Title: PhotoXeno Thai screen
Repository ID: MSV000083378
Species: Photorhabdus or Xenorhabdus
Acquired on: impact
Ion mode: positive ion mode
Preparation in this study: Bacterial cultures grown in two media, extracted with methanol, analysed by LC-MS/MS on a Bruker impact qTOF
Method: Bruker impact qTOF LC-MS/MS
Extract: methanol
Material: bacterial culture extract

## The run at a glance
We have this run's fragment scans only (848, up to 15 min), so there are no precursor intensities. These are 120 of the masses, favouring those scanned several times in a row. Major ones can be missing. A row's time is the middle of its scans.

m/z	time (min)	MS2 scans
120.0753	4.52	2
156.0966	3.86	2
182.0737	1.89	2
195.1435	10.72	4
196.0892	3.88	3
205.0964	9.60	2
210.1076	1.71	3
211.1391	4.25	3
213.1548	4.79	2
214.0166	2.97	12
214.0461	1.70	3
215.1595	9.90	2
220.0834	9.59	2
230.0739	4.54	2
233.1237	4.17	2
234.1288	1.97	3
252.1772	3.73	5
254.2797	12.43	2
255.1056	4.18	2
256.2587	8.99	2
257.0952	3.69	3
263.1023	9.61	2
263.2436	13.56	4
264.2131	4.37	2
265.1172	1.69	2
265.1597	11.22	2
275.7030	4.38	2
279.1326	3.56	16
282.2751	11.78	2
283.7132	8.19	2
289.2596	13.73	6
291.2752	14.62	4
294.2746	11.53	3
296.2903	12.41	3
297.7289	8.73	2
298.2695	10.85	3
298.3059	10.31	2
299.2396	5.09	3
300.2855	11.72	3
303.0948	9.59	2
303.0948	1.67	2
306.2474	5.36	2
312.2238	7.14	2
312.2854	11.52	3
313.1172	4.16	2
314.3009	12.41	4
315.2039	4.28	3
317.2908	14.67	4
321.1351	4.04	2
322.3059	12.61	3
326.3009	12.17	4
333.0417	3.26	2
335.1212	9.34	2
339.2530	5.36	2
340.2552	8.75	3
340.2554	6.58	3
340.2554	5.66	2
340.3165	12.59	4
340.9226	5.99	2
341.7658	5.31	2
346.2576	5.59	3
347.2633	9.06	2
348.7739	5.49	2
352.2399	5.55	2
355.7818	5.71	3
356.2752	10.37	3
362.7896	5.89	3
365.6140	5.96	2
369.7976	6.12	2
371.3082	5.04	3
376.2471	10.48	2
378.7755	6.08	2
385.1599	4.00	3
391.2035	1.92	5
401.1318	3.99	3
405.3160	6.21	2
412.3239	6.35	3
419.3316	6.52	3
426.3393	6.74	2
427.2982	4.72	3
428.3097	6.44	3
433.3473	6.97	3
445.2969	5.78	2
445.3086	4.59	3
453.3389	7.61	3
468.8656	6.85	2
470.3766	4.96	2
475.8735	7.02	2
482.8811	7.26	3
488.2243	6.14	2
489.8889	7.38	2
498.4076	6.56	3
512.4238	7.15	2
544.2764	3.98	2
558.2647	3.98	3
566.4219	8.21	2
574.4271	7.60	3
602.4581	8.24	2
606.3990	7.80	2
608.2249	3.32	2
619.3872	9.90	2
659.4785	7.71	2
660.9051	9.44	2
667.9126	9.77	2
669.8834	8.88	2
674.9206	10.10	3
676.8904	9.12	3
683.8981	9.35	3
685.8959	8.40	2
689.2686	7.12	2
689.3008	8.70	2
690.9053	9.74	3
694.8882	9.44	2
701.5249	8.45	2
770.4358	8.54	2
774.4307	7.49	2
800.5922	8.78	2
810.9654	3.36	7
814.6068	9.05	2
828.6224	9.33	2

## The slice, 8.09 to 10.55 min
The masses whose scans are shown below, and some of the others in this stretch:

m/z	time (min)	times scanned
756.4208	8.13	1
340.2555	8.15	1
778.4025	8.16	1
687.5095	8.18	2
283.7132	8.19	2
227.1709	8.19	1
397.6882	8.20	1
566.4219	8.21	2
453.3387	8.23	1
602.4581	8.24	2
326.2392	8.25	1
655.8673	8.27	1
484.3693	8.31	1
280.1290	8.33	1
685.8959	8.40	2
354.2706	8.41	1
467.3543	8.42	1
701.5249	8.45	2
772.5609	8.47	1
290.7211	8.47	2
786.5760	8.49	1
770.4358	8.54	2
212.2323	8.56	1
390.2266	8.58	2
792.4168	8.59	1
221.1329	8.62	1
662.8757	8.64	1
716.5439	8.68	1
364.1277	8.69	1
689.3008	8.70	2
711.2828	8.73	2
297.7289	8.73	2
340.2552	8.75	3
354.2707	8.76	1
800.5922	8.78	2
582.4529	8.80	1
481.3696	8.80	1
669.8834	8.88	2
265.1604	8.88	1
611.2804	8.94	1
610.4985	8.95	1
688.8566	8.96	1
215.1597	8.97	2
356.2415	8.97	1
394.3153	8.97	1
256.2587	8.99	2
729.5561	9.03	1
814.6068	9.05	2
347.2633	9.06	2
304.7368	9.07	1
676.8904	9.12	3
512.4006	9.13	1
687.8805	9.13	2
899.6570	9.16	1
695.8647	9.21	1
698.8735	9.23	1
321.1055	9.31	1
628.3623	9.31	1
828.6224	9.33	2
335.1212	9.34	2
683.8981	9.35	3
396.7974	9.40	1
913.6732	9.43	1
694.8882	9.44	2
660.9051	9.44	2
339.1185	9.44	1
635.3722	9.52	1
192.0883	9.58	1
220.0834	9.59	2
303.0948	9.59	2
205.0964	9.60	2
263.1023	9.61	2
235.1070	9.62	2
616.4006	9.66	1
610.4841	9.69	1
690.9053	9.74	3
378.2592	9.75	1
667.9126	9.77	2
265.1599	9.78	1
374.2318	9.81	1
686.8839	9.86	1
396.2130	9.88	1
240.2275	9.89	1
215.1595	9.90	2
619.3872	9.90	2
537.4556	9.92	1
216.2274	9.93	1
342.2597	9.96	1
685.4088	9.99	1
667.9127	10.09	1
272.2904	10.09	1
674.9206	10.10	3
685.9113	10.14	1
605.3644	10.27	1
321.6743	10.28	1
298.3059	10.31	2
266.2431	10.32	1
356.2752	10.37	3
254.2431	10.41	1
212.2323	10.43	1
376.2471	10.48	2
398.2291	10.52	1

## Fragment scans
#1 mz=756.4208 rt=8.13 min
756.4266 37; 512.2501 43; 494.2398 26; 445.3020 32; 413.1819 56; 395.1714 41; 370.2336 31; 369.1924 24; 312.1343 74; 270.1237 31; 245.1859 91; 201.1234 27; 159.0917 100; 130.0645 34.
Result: Tentatively CCC(C)C1NC(=O)C(C(C)C)NC(=O)C(C(C)O)NC(=O)C(Cc2c[nH]c3ccccc23)NC(=O)C(NC(C)=O)C(C)OC(=O)C(CC(C)C)NC1=O or a related isomer (C38H57N7O9, [M+H]+). (p = 0.52). Likely class: Peptidomimetics.
Chance of each structure for C38H57N7O9 [M+H]+:
  CCC(C)C1NC(=O)C(C(C)C)NC(=O)C(C(C)O)NC(=O)C(Cc2c[nH]c3ccccc23)NC(=O)C(NC(C)=O)C(C)OC(=O)C(CC(C)C)NC1=O, p=0.38
  none of these, p=0.62
Assigned peaks:
  130.0645: C9H8N+
  159.0917: C10H11N2+
  201.1234: C9H17N2O3+
  512.2501: C26H34N5O6+
  756.4266: C38H58N7O9+ precursor

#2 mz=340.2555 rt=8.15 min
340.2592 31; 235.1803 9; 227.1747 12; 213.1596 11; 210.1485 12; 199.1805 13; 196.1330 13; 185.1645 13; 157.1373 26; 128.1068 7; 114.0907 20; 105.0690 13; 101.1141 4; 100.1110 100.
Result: Fragments with one fitting formula: 100.1110 C6H14N+. Tentative formulas, best first: C18H34N3O3+ 0.17.

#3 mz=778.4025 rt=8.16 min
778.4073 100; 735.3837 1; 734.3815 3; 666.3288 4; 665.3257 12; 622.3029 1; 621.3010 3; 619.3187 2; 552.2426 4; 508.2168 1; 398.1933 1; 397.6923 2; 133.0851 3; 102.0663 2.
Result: Elutes with scan 1, and together they fit one molecule, C38H57N7O9, as [M+H]+ there and [M+Na]+ here. So this ion is probably C38H57N7NaO9+.
Assigned peaks:
  102.0663: C3H8N3O+
  778.4073: C38H57N7NaO9+ precursor

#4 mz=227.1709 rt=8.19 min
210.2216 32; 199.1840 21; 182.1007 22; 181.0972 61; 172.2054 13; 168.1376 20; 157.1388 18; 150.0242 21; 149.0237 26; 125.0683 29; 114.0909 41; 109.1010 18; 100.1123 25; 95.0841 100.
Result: Fragments with one fitting formula: 100.1123 C6H14N+.

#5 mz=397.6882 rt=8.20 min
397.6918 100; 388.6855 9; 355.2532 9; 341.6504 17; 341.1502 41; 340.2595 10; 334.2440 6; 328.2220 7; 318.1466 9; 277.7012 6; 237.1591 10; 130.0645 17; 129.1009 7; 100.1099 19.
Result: Fragments with one fitting formula: 100.1099 C6H14N+.

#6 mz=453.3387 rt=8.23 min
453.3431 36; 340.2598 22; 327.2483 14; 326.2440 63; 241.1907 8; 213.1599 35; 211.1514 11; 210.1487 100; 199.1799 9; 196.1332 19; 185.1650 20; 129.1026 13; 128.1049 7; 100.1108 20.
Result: Tentative composition C24H45N4O4+. (p = 0.55).
Assigned peaks:
  100.1108: C6H14N+
  129.1026: C6H13N2O+
  185.1650: C10H21N2O+
  196.1332: C11H18NO2+
  199.1799: C11H23N2O+
  210.1487: C12H20NO2+
  213.1599: C11H21N2O2+
  241.1907: C13H25N2O2+
  453.3431: C24H45N4O4+ precursor

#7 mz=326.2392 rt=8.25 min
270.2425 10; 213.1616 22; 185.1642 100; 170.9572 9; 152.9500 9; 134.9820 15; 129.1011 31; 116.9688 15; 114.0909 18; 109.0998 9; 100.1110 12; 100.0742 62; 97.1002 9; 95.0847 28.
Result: Fragments with one fitting formula: 100.1110 C6H14N+, 97.1002 C7H13+.

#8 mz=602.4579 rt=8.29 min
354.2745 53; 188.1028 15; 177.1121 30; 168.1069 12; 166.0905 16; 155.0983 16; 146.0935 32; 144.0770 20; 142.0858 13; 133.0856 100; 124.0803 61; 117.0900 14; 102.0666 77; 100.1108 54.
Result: C34H60N5O4+; most likely C34H59N5O4 as [M+H]+. No structure assigned. (p = 0.96). Likely class: Carboxylic acids and derivatives.
Chance of each structure for C34H59N5O4 [M+H]+:
  CC(C)CC(N)C(=O)NC(CC(C)C)C(=O)N(C)C(CC(C)C)C(=O)N(C)C(CC(C)C)C(=O)NCCc1ccccc1, p=0.15
  none of these, p=0.85
Assigned peaks:
  100.1108: C6H14N+
  102.0666: C3H8N3O+
  117.0900: C6H13O2+
  142.0858: C7H12NO2+
  144.0770: C5H10N3O2+
  188.1028: C7H14N3O3+

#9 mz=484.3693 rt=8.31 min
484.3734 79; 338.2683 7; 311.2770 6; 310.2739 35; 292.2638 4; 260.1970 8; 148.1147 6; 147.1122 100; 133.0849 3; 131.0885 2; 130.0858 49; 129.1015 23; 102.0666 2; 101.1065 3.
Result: C26H50N3O5+; most likely C26H49N3O5 as [M+H]+. No structure assigned. (p = 0.85).
Assigned peaks:
  129.1015: C6H13N2O+
  130.0858: C6H12NO2+
  147.1122: C6H15N2O2+
  310.2739: C19H36NO2+
  338.2683: C20H36NO3+
  484.3734: C26H50N3O5+ precursor

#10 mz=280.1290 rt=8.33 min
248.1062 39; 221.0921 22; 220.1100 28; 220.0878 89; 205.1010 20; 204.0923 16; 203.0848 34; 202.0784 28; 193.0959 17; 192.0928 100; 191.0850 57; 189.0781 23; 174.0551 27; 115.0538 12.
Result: Likely calcium adduct ion: CaC12H25O3Na+. (p = 0.56)

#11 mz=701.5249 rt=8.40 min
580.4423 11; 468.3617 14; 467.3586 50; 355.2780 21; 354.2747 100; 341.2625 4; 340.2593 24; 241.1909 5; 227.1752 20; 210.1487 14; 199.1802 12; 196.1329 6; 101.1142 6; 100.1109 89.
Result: Likely Rhabdopeptide 700.5, CNC(C(=O)N(C)C(CC(C)C)C(=O)N(C)C(C(=O)N(C)C(C(=O)N(C)C(C(=O)NCCc1ccccc1)C(C)C)C(C)C)C(C)C)C(C)C or a close isomer (C39H68N6O5, [M+H]+). (p = 0.78). Likely class: Carboxylic acids and derivatives.
Assigned peaks:
  100.1109: C6H14N+
  196.1329: C11H18NO2+
  199.1802: C11H23N2O+
  210.1487: C12H20NO2+
  227.1752: C12H23N2O2+

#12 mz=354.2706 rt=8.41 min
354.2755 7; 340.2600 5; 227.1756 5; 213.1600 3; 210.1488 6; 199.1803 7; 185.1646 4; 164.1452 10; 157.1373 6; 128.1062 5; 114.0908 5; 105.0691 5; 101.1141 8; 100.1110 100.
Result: Fragments with one fitting formula: 100.1110 C6H14N+. Tentative formulas, best first: C19H36N3O3+ 0.10.

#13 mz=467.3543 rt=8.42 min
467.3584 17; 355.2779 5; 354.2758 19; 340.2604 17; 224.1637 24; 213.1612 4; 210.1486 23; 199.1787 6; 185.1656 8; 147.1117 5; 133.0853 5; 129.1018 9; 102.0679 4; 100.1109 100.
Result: Tentative composition C25H47N4O4+. (p = 0.65).
Assigned peaks:
  100.1109: C6H14N+
  129.1018: C6H13N2O+
  147.1117: C6H15N2O2+
  185.1656: C10H21N2O+
  199.1787: C11H23N2O+
  210.1486: C12H20NO2+
  213.1612: C16H21+
  224.1637: C13H22NO2+
  467.3584: C25H47N4O4+ precursor

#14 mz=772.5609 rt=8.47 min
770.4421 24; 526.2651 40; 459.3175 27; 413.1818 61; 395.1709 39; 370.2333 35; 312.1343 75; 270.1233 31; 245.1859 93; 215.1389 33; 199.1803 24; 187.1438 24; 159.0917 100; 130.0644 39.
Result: Tentative composition C42H74N7O6+. This scan alone may not settle the call. (p = 0.63).
Chance of each structure for C42H73N7O6 [M+H]+:
  CNC(C(=O)NC(C(=O)N(C)C(C(=O)NC(C(=O)N(C)C(C(=O)N(C)C(C(=O)NCCc1ccccc1)C(C)C)C(C)C)C(C)C)C(C)C)C(C)C)C(C)C, p=0.08
  CC(C)C(N)C(=O)N(C)C(C(=O)NC(C(=O)N(C)C(C(=O)N(C)C(C(=O)N(C)C(C(=O)NCCc1ccccc1)C(C)C)C(C)C)C(C)C)C(C)C)C(C)C (in silico), p=0.03
  none of these, p=0.89
Assigned peaks:
  130.0644: C9H8N+
  159.0917: C10H11N2+
  187.1438: C9H19N2O2+
  199.1803: C11H23N2O+
  215.1389: C10H19N2O3+

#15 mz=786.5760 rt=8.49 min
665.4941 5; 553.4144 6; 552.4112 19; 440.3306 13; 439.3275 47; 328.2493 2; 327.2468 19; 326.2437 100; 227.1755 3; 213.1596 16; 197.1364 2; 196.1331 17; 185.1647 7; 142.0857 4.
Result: Tentatively CNC(C(=O)NC(C(=O)N(C)C(C(=O)N(C)C(C(=O)N(C)C(C(=O)N(C)C(C(=O)NCCc1ccccc1)C(C)C)C(C)C)C(C)C)C(C)C)C(C)C)C(C)C or a related isomer (C43H75N7O6, [M+H]+). (p = 0.51). Likely class: Carboxylic acids and derivatives.
Chance of each structure for C43H75N7O6 [M+H]+:
  CNC(C(=O)NC(C(=O)N(C)C(C(=O)N(C)C(C(=O)N(C)C(C(=O)N(C)C(C(=O)NCCc1ccccc1)C(C)C)C(C)C)C(C)C)C(C)C)C(C)C)C(C)C, p=0.33
  CC(C)C(N)C(=O)N(C)C(C(=O)N(C)C(C(=O)N(C)C(C(=O)N(C)C(C(=O)N(C)C(C(=O)NCCc1ccccc1)C(C)C)C(C)C)C(C)C)C(C)C)C(C)C (in silico), p=0.04
  none of these, p=0.63
Assigned peaks:
  142.0857: C7H12NO2+
  185.1647: C10H21N2O+
  196.1331: C11H18NO2+
  213.1596: C11H21N2O2+

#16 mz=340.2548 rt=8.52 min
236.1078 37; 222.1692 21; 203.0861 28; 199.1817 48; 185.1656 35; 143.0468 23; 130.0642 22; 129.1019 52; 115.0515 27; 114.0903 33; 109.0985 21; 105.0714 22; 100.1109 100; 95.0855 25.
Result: Fragments with one fitting formula: 100.1109 C6H14N+, 95.0855 C7H11+.

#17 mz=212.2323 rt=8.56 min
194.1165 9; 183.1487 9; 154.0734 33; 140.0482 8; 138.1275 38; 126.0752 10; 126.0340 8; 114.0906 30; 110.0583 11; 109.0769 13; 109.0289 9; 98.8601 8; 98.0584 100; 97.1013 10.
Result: No annotation.

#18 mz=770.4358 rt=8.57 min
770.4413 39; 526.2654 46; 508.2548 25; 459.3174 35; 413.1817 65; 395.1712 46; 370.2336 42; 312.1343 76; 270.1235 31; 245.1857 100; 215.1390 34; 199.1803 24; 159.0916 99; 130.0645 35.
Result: C39H60N7O9+; most likely C39H59N7O9 as [M+H]+. No structure assigned. (p = 0.71).
Assigned peaks:
  130.0645: C9H8N+
  159.0916: C10H11N2+
  199.1803: C11H23N2O+
  215.1390: C10H19N2O3+
  526.2654: C27H36N5O6+
  770.4413: C39H60N7O9+ precursor

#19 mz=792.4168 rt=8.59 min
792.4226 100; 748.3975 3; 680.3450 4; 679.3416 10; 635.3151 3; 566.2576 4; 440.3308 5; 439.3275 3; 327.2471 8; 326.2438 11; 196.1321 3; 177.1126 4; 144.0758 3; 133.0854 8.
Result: Elutes with scan 18, and the two masses fit one molecule, C39H59N7O9, as [M+H]+ there and [M+Na]+ here. The ion is then C39H59N7NaO9+.
Assigned peaks:
  196.1321: C11H18NO2+
  792.4226: C39H59N7NaO9+ precursor

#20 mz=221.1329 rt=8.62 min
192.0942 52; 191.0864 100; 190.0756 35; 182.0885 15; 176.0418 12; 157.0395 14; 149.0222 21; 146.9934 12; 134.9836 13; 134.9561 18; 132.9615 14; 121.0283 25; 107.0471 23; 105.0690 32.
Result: Tentative formulas, best first: C17H17+ 0.48.

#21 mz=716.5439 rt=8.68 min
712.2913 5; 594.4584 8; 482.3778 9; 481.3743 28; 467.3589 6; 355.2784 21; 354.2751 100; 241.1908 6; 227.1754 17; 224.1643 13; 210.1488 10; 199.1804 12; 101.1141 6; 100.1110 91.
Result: C40H71N6O5+; most likely C40H70N6O5 as [M+H]+. No structure assigned. The selected precursor is its M+1 isotope peak. (p = 0.78)

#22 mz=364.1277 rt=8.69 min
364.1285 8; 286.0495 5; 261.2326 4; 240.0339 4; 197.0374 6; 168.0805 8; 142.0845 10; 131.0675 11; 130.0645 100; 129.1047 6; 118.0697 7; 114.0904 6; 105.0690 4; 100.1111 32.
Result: Fragments with one fitting formula: 100.1111 C6H14N+. Tentative formulas, best first: C20H18N3O4+ 0.32.

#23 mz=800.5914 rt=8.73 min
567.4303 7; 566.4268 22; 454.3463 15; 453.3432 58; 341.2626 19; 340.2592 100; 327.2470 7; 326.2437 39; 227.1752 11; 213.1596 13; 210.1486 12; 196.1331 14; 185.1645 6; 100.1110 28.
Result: C44H78N7O6+; most likely C44H77N7O6 as [M+H]+. No structure assigned. (p = 0.76).
Chance of each structure for C44H77N7O6 [M+H]+:
  Rhabdopeptide 5, CNC(CC(C)C)C(=O)N(C)C(C(=O)NC(C(=O)N(C)C(C(=O)N(C)C(C(=O)N(C)C(C(=O)NCCc1ccccc1)C(C)C)C(C)C)C(C)C)C(C)C)C(C)C, p=0.15
  CNC(CC(C)C)C(=O)NC(C(=O)N(C)C(C(=O)N(C)C(C(=O)N(C)C(C(=O)N(C)C(C(=O)NCCc1ccccc1)C(C)C)C(C)C)C(C)C)C(C)C)C(C)C, p=0.05
  CC(C)C(NC(=O)C(C(C)C)N(C)C)C(=O)N(C)C(C(=O)N(C)C(C(=O)N(C)C(C(=O)N(C)C(C(=O)NCCc1ccccc1)C(C)C)C(C)C)C(C)C)C(C)C (in silico), p=0.05
  none of these, p=0.75
Assigned peaks:
  100.1110: C6H14N+
  185.1645: C10H21N2O+
  196.1331: C11H18NO2+
  210.1486: C12H20NO2+
  213.1596: C11H21N2O2+
  227.1752: C12H23N2O2+

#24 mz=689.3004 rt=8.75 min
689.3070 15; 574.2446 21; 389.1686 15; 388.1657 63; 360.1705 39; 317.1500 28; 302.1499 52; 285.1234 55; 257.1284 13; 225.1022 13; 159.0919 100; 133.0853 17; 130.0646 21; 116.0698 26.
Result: Tentatively xeneprotide A, CC1OC(=O)C2CCCN2C(=O)C(Cc2c[nH]c3ccccc23)NC(=O)C(Cc2c[nH]c3ccccc23)NC(=O)C1NC(=O)Cc1ccccc1 or a related isomer (C39H40N6O6, [M+H]+). (p = 0.56). Likely class: Peptidomimetics.
Assigned peaks:
  116.0698: C5H10NO2+
  130.0646: C9H8N+
  159.0919: C10H11N2+
  225.1022: C14H13N2O+
  574.2446: C34H32N5O4+
  689.3070: C39H41N6O6+ precursor

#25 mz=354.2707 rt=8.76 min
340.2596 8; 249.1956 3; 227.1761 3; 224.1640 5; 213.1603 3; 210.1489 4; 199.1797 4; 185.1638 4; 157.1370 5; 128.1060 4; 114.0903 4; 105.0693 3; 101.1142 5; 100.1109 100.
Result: Fragments with one fitting formula: 100.1109 C6H14N+. Tentative formulas, best first: C19H36N3O3+ 0.10.

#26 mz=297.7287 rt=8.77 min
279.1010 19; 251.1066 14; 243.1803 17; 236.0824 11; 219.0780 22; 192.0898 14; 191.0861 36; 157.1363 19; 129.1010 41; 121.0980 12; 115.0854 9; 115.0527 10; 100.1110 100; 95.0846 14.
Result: Unassigned.

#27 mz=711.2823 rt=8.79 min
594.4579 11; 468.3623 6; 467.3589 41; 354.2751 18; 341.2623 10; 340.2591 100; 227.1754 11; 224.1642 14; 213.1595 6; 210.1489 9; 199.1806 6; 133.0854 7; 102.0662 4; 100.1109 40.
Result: Elutes with scan 24, and together they fit one molecule, C39H40N6O6, as [M+H]+ there and [M+Na]+ here. So this ion is probably C39H40N6NaO6+.

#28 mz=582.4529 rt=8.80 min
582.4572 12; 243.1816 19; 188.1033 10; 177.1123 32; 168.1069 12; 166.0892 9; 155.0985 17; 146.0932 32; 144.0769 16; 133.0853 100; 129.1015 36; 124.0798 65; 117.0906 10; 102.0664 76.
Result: Tentative composition C31H60N5O5+. This scan alone may not settle the call. (p = 0.87).
Assigned peaks:
  102.0664: C3H8N3O+
  117.0906: C6H13O2+
  129.1015: C6H13N2O+
  144.0769: C5H10N3O2+
  582.4572: C31H60N5O5+ precursor

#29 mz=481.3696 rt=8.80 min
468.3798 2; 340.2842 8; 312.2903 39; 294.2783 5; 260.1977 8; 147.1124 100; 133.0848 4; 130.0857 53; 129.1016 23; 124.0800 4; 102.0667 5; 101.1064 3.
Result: Tentative composition C26H49N4O4+. (p = 0.54).
Assigned peaks:
  102.0667: C3H8N3O+
  129.1016: C6H13N2O+
  130.0857: C6H12NO2+
  147.1124: C6H15N2O2+
  294.2783: C19H36NO+
  312.2903: C19H38NO2+
  340.2842: C20H38NO3+

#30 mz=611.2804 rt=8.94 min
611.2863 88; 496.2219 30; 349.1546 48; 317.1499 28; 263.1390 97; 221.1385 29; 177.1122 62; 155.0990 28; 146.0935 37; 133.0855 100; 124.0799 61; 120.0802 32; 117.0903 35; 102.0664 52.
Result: Not annotated.

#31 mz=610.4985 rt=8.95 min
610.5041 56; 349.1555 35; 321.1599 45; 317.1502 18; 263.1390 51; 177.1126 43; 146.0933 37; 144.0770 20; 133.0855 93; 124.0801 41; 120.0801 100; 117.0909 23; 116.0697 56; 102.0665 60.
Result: Composition C36H68NO6+; not identified further. This scan alone may not settle the call. (p = 0.97).
Assigned peaks:
  117.0909: C6H13O2+
  263.1390: C19H19O+
  610.5041: C36H68NO6+ precursor

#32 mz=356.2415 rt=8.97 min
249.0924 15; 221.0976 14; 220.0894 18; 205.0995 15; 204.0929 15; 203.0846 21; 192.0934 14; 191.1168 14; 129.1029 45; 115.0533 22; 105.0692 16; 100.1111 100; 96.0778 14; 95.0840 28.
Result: Fragments with one fitting formula: 100.1111 C6H14N+.

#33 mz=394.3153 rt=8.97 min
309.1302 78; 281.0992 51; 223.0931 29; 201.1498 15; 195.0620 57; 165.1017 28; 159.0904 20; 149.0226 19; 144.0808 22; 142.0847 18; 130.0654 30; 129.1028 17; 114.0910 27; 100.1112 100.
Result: Fragments with one fitting formula: 100.1112 C6H14N+.

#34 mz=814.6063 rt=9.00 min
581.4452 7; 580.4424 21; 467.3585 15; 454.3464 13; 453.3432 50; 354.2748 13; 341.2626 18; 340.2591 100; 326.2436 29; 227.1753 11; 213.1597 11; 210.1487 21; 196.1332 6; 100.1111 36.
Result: Tentative composition C45H80N7O6+. (p = 0.54).
Assigned peaks:
  100.1111: C6H14N+
  196.1332: C11H18NO2+
  210.1487: C12H20NO2+
  213.1597: C11H21N2O2+
  227.1753: C12H23N2O2+

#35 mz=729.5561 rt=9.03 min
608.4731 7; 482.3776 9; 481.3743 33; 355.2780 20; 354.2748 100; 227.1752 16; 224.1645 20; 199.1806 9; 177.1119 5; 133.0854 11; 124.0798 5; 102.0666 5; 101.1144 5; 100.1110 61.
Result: C41H73N6O5+; most likely C41H72N6O5 as [M+H]+. No structure assigned. (p = 0.82). Likely class: Carboxylic acids and derivatives.
Chance of each structure for C41H72N6O5 [M+H]+:
  CNC(CC(C)C)C(=O)N(C)C(CC(C)C)C(=O)NC(C(=O)N(C)C(CC(C)C)C(=O)N(C)C(CC(C)C)C(=O)NCCc1ccccc1)C(C)C, p=0.06
  CNC(CC(C)C)C(=O)NC(C(=O)N(C)C(CC(C)C)C(=O)N(C)C(CC(C)C)C(=O)N(C)C(CC(C)C)C(=O)NCCc1ccccc1)C(C)C (in silico), p=0.06
  none of these, p=0.88
Assigned peaks:
  100.1110: C6H14N+
  102.0666: C3H8N3O+
  199.1806: C11H23N2O+
  224.1645: C13H22NO2+
  227.1752: C12H23N2O2+

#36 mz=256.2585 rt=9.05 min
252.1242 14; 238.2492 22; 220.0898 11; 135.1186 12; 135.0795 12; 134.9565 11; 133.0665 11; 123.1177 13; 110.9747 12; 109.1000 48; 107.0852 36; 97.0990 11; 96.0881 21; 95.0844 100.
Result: Precursor loses H2O to 238.2492. Fragments with one fitting formula: 97.0990 C7H13+.

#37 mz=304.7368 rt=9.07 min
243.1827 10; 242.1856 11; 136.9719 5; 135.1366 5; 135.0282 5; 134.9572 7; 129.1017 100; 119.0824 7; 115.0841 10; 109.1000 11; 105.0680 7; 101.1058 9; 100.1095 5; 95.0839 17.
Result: Fragments with one fitting formula: 101.1058 C5H13N2+.

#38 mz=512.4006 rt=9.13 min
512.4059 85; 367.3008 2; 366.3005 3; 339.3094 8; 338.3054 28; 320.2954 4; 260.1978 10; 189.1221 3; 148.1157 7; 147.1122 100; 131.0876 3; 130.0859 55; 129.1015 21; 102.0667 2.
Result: C28H54N3O5+; most likely C28H53N3O5 as [M+H]+. No structure assigned. (p = 0.83).
Assigned peaks:
  129.1015: C6H13N2O+
  130.0859: C6H12NO2+
  147.1122: C6H15N2O2+
  338.3054: C21H40NO2+
  512.4059: C28H54N3O5+ precursor

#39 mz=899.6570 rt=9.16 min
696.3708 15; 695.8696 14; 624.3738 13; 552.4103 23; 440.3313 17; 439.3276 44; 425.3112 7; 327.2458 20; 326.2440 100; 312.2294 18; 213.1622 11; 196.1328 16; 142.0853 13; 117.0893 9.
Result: Tentatively CNC(C(=O)NC(C(=O)N(C)C(C(=O)N(C)C(C(=O)N(C)C(C(=O)N(C)C(C(=O)N(C)C(C(=O)NCCc1ccccc1)C(C)C)C(C)C)C(C)C)C(C)C)C(C)C)C(C)C)C(C)C or a related isomer (C49H86N8O7, [M+H]+). (p = 0.60).
Assigned peaks:
  142.0853: C7H12NO2+
  196.1328: C11H18NO2+
  213.1622: C16H21+

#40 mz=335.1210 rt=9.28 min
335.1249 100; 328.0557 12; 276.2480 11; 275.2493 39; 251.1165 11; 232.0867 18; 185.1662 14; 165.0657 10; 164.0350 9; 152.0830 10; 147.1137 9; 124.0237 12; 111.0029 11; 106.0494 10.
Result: Tentative composition C16H19N2O6+. This scan alone may not settle the call.

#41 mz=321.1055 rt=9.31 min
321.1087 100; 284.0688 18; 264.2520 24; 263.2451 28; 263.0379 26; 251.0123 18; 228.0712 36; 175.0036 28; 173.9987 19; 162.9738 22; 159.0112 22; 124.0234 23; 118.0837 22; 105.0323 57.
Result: Fragments with one fitting formula: 118.0837 C5H12NO2+.

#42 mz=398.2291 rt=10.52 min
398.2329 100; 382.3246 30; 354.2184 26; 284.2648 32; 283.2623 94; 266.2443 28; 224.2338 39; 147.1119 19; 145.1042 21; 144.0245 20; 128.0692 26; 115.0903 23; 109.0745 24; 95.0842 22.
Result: Tentative composition C19H37NNaO4S+. This scan alone may not settle the call. (p = 0.84).
Chance of each structure for C19H37NO4S [M+Na]+:
  3-hydroxytetradecanoyl methionine, CCCCCCCCCCCC(O)CC(=O)NC(CCSC)C(=O)O (in silico), p=0.15
  none of these, p=0.85
Assigned peaks:
  144.0245: C3H7NNaO4+
  145.1042: C8H17S+
  224.2338: C15H30N+
  283.2623: C18H35O2+
  398.2329: C19H37NNaO4S+ precursor

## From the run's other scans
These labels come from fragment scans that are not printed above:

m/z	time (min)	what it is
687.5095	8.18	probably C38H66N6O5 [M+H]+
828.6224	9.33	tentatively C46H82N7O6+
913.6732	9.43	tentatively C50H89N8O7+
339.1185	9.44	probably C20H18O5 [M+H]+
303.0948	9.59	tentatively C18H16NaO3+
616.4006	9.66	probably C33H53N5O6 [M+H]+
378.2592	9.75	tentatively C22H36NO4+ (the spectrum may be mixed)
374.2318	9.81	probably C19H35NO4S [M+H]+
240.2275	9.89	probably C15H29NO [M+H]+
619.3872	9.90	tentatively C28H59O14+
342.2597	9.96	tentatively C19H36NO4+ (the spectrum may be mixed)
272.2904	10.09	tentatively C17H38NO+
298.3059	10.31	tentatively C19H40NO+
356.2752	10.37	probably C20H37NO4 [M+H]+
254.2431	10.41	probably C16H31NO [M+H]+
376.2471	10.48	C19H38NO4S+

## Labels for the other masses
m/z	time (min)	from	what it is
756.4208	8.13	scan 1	tentatively CCC(C)C1NC(=O)C(C(C)C)NC(=O)C(C(C)O)NC(=O)C(Cc2c[nH]c3ccccc23)NC(=O)C(NC(C)=O)C(C)OC(=O)C(CC(C)C)NC1=O or an isomer, C38H57N7O9 [M+H]+
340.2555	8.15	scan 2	unknown
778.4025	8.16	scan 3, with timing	probably [M+Na]+ of the molecule that gives 756.4208 (C38H57N7O9)
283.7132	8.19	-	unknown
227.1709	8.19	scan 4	unknown
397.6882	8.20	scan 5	unknown
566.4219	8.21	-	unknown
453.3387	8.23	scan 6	tentatively C24H45N4O4+
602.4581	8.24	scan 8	probably C34H59N5O4 [M+H]+
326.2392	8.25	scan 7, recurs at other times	unknown (perhaps background, or a peak's tail)
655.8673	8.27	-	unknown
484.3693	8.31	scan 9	probably C26H49N3O5 [M+H]+
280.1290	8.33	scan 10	probably a calcium adduct ion
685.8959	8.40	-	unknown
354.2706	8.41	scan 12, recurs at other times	unknown (perhaps background, or a peak's tail)
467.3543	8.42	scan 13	tentatively C25H47N4O4+
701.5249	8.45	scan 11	likely Rhabdopeptide 700.5 or an isomer, C39H68N6O5 [M+H]+
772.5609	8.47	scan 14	tentatively C42H74N7O6+
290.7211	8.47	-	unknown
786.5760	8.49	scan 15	tentatively CNC(C(=O)NC(C(=O)N(C)C(C(=O)N(C)C(C(=O)N(C)C(C(=O)N(C)C(C(=O)NCCc1ccccc1)C(C)C)C(C)C)C(C)C)C(C)C)C(C)C)C(C)C or an isomer, C43H75N7O6 [M+H]+
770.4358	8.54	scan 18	probably C39H59N7O9 [M+H]+
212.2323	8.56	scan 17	unknown
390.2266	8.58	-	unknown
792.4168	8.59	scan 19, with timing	probably [M+Na]+ of the molecule that gives 770.4358 (C39H59N7O9)
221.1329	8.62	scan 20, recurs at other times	unknown (perhaps background, or a peak's tail)
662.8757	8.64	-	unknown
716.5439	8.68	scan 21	perhaps an isotope peak of C40H71N6O5+
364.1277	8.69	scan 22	unknown
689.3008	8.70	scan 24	tentatively xeneprotide A or an isomer, C39H40N6O6 [M+H]+
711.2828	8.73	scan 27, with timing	probably [M+Na]+ of the molecule that gives 689.3008 (tentatively xeneprotide A or an isomer)
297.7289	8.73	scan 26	unknown
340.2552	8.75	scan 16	unknown
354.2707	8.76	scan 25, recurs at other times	unknown (perhaps background, or a peak's tail)
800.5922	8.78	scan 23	probably C44H77N7O6 [M+H]+
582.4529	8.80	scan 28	tentatively C31H60N5O5+
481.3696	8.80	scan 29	tentatively C26H49N4O4+
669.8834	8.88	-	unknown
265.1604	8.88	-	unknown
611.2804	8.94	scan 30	unknown
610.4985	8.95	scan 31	probably C36H68NO6+
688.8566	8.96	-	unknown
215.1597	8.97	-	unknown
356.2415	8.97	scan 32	unknown
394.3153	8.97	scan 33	unknown
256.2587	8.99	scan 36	unknown
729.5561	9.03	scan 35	probably C41H72N6O5 [M+H]+
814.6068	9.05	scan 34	tentatively C45H80N7O6+
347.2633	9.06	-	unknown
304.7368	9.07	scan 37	unknown
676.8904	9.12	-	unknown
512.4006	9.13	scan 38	probably C28H53N3O5 [M+H]+
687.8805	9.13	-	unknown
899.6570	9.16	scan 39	tentatively CNC(C(=O)NC(C(=O)N(C)C(C(=O)N(C)C(C(=O)N(C)C(C(=O)N(C)C(C(=O)N(C)C(C(=O)NCCc1ccccc1)C(C)C)C(C)C)C(C)C)C(C)C)C(C)C)C(C)C)C(C)C or an isomer, C49H86N8O7 [M+H]+
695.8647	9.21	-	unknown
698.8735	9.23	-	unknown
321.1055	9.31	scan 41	unknown
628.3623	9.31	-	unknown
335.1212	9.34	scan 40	tentatively C16H19N2O6+
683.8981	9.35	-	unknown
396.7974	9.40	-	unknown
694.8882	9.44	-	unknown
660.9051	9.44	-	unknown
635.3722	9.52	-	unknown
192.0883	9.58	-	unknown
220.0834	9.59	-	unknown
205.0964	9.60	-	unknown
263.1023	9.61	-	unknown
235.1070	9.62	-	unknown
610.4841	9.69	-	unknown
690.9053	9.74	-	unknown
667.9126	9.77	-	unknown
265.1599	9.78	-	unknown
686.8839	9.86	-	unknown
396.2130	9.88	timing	probably [M+Na]+ of the molecule that gives 374.2318 (C19H35NO4S)
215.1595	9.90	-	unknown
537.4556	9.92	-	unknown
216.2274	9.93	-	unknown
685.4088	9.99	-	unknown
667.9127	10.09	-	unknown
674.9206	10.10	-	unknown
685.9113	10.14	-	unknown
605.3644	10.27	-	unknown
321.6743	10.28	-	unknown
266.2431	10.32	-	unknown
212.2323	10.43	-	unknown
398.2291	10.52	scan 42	tentatively C19H37NNaO4S+

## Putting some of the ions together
- At 8.13 min, 2 masses probably come from one molecule, tentatively CCC(C)C1NC(=O)C(C(C)C)NC(=O)C(C(C)O)NC(=O)C(Cc2c[nH]c3ccccc23)NC(=O)C(NC(C)=O)C(C)OC(=O)C(CC(C)C)NC1=O or an isomer (C38H57N7O9): 756.4208 [M+H]+ and 778.4025 [M+Na]+.
- At 8.54 min, 2 masses probably come from one molecule, C39H59N7O9: 770.4358 [M+H]+ and 792.4168 [M+Na]+.
- At 8.70 min, 2 masses probably come from one molecule, tentatively xeneprotide A or an isomer (C39H40N6O6): 689.3008 [M+H]+ and 711.2828 [M+Na]+.
- At 9.81 min, 2 masses probably come from one molecule, C19H35NO4S: 374.2318 [M+H]+ and 396.2130 [M+Na]+.